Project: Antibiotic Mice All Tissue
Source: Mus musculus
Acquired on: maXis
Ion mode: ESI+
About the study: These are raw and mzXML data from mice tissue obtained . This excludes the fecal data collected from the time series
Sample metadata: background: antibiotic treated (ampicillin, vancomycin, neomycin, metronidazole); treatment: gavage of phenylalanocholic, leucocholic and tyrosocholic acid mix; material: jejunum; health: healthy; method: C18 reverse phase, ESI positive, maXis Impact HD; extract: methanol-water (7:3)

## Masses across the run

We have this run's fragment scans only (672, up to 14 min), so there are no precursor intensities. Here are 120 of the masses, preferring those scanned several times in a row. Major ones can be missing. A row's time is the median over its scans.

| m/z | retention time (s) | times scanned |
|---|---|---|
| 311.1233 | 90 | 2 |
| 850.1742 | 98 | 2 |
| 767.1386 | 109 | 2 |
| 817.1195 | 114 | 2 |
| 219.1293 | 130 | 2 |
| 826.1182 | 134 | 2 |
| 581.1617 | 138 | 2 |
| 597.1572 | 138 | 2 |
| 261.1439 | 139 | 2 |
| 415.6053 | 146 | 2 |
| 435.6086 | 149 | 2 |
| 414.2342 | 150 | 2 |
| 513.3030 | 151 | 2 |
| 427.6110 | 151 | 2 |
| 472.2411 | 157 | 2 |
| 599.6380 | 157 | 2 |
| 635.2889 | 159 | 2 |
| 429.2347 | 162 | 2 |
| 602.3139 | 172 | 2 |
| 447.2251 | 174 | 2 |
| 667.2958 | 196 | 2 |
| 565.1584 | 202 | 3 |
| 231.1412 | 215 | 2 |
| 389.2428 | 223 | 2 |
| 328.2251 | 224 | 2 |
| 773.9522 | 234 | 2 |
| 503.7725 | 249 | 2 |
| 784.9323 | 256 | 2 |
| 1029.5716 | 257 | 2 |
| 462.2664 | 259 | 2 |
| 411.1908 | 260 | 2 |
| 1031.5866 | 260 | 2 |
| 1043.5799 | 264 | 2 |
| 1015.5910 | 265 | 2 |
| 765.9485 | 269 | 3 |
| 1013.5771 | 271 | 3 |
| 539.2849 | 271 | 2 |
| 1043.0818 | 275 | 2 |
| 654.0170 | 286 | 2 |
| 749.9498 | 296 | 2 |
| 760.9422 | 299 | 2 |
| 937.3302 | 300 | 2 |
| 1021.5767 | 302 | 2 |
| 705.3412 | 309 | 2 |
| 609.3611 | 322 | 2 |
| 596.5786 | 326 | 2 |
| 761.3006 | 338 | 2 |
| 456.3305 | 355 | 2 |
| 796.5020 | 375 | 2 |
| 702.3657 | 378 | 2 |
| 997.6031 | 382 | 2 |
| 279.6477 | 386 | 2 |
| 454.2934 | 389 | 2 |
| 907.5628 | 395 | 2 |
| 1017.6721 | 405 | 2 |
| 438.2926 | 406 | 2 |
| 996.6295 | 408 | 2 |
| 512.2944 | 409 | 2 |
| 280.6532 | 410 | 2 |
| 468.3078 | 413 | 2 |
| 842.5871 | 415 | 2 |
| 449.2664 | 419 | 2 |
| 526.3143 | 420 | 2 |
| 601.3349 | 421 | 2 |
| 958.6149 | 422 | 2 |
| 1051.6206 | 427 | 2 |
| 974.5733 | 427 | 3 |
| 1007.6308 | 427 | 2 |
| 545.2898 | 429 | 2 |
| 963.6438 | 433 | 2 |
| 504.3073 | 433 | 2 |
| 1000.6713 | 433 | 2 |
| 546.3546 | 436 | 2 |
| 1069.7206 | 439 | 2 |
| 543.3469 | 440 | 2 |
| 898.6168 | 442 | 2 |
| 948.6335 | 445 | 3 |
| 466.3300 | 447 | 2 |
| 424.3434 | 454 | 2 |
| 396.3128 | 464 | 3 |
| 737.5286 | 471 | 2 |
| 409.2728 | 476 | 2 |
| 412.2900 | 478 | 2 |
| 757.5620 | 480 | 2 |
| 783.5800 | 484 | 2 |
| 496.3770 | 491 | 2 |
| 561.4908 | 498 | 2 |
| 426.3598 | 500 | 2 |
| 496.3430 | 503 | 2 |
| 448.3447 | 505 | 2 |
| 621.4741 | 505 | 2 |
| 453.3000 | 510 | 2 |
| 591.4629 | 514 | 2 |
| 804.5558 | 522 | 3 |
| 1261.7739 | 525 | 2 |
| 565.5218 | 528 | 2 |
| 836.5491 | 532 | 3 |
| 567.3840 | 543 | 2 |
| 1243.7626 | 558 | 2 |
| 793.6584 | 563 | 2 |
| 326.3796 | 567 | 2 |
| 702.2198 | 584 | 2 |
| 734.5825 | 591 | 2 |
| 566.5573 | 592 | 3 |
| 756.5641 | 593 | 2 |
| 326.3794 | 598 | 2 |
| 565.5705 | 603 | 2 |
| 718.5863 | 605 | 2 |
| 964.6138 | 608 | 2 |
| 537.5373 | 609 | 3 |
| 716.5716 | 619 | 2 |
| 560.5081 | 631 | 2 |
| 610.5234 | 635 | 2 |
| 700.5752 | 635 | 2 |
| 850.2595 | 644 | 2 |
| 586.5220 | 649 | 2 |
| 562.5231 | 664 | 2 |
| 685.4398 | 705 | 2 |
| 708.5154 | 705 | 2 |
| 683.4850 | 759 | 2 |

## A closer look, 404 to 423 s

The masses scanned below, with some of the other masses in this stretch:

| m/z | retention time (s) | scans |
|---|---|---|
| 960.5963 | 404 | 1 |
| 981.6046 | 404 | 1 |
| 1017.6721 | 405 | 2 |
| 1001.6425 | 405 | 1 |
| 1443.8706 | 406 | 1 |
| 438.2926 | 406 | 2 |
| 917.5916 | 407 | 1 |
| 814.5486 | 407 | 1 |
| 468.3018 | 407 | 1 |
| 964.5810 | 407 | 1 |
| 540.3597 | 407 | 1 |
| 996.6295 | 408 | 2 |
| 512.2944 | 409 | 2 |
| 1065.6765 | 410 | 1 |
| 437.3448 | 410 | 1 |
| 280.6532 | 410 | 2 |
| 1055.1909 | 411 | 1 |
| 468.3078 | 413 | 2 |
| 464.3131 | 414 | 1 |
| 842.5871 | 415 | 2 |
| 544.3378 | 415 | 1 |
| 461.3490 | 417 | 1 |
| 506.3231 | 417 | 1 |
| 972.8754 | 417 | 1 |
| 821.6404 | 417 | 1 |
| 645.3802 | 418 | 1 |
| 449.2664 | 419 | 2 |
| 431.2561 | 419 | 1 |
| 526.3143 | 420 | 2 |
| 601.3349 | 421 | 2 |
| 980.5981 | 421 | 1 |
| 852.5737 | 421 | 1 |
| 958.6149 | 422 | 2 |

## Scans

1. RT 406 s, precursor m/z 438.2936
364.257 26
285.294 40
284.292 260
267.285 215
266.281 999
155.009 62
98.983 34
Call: Tentatively the lipid LPE O-16:1 (C21H44NO6P, [M+H]+). A better scan would help confirm this. Confidence 0.51.

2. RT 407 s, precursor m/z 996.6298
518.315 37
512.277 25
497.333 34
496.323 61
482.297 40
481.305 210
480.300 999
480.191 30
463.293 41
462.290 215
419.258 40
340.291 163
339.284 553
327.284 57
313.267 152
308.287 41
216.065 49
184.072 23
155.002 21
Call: Ion formula probably C48H97NNaO14P2+. This ion alone may not settle the call. Confidence 0.81.

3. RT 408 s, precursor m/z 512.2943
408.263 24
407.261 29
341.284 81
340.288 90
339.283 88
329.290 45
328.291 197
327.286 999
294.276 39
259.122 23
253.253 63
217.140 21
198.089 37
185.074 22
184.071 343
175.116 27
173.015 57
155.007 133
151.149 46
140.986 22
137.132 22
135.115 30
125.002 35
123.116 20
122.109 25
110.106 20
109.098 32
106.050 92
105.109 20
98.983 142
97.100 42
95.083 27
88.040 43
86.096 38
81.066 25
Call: Composition C23H47NO9P+; not identified further. Confidence 1.00. Class: Glycerophospholipids.

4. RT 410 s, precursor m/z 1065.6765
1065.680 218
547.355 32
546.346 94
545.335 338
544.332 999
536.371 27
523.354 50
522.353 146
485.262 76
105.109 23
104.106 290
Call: Composition C52H104N2NaO14P2+; not identified further. Much of the strong signal is not assigned to this ion.

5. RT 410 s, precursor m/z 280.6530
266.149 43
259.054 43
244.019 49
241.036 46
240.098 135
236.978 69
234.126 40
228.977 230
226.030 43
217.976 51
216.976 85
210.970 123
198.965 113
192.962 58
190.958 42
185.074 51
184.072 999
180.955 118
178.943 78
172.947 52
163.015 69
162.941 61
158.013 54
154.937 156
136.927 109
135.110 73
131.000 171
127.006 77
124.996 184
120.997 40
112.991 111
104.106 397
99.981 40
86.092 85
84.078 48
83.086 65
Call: Likely inorganic or metal-containing ion. A better scan would help confirm this. Confidence 0.66.

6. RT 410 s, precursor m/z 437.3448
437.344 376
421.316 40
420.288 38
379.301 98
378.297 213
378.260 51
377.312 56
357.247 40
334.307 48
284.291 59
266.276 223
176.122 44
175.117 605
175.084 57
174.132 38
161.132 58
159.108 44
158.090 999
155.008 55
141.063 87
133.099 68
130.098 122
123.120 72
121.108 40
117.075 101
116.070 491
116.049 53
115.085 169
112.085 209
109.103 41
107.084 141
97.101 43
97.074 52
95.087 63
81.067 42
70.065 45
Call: Probably FA 18:2 amide of arginine, C24H44N4O3, as [M+H]+. Confidence 0.70.

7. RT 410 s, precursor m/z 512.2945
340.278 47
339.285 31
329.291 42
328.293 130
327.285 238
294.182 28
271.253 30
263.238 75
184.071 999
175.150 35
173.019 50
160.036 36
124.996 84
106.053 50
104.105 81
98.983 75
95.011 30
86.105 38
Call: Composition C23H47NO9P+; not identified further. Confidence 1.00.

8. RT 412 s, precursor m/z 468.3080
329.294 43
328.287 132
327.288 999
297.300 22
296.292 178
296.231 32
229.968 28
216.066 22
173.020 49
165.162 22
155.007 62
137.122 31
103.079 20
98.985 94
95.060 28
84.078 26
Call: Composition C22H47NO7P+; not identified further. Confidence 1.00.

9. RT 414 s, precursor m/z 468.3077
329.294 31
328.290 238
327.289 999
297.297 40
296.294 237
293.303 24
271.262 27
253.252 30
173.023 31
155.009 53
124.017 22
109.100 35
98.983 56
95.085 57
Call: Composition C22H47NO7P+; not identified further. Confidence 1.00.

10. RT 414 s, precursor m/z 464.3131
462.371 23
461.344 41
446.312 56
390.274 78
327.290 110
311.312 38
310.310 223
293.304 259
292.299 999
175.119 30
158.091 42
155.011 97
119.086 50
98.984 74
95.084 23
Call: Tentatively the lipid LPE O-18:2 (C23H46NO6P, [M+H]+). A better scan would help confirm this. Confidence 0.61.

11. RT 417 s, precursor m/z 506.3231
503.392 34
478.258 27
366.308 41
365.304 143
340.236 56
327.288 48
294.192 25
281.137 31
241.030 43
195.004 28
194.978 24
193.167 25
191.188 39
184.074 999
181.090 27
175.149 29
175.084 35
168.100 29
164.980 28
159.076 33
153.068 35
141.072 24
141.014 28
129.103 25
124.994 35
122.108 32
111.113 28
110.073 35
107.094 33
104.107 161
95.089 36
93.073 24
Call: Losses from the precursor: C2H8NO4P to 365.304. Ion formula probably C25H49NO7P+. Confidence 0.54. Class: Glycerophospholipids.

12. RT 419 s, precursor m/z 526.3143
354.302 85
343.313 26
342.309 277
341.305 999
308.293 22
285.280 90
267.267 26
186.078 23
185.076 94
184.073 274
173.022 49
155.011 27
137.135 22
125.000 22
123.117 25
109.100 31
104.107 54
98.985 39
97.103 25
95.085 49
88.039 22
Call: Tentatively the lipid LPS 18:0 (C24H48NO9P, [M+H]+). Confidence 0.56.

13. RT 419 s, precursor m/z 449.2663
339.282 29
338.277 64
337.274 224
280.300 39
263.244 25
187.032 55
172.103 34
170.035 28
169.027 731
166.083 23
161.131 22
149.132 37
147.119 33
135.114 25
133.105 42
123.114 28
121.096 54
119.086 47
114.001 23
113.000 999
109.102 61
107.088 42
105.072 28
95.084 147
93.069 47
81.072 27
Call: C22H42O7P+; most likely C22H41O7P as [M+H]+. No structure assigned. Confidence 0.91. Class: Glycerophospholipids.
Possible structures for C22H41O7P [M+H]+ (probability): CCCCCC=CCC=CCCCCCCCC(=O)OCC(O)COP(=O)(O)OC 0.48 | CCCCCC=CCC=CCCCCCCCC(=O)OC(CO)COP(=O)(O)OC (in silico) 0.05 | something else 0.47

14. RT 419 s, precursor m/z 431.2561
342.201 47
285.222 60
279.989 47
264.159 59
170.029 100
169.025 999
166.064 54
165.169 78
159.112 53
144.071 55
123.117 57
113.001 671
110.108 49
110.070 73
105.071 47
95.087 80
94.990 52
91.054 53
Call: Ion formula probably C22H40O6P+. This ion alone may not settle the call. Confidence 0.62.

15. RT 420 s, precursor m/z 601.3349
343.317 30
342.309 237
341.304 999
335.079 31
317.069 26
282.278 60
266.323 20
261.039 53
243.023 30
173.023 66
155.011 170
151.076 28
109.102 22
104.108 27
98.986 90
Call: Probably LPI 18:0, C27H53O12P, as [M+H]+. Confidence 0.76.

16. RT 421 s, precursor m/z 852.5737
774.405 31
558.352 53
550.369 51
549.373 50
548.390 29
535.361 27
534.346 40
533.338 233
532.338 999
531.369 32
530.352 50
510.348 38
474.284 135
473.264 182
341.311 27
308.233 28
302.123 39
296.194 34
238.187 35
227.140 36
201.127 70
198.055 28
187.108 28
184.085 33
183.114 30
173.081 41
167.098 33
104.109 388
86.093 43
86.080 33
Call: Ion formula probably C47H83NO10P+. Confidence 0.57.

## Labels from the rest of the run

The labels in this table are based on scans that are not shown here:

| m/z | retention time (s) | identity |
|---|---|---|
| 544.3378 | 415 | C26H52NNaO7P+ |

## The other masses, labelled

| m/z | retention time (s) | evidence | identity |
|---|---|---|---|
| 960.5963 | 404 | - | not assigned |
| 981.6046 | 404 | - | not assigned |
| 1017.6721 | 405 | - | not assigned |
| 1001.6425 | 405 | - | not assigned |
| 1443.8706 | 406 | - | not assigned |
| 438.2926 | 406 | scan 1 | tentatively LPE O-16:1, C21H44NO6P [M+H]+ |
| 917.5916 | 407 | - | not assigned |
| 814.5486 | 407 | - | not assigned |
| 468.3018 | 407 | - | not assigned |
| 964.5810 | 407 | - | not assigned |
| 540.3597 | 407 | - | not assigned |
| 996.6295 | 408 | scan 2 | tentatively C48H97NNaO14P2+ |
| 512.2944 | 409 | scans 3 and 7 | C23H47NO9P+ |
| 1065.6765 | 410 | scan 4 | probably C52H104N2NaO14P2+ (the spectrum may be mixed) |
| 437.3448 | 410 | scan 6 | likely FA 18:2 amide of arginine, C24H44N4O3 [M+H]+ |
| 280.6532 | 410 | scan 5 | probably an inorganic or metal-containing ion |
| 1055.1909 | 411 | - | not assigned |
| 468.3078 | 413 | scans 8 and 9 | C22H47NO7P+ |
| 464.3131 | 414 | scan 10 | tentatively LPE O-18:2, C23H46NO6P [M+H]+ |
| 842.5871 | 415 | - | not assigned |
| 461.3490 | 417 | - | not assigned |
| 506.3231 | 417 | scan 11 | tentatively C25H49NO7P+ |
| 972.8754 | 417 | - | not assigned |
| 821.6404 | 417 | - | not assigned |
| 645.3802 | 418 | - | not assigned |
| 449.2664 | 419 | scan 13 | probably C22H41O7P [M+H]+ |
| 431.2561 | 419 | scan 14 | tentatively C22H40O6P+ |
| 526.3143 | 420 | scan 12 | tentatively LPS 18:0, C24H48NO9P [M+H]+ |
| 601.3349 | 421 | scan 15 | likely LPI 18:0, C27H53O12P [M+H]+ |
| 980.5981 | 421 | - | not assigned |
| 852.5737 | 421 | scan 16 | tentatively C47H83NO10P+ |
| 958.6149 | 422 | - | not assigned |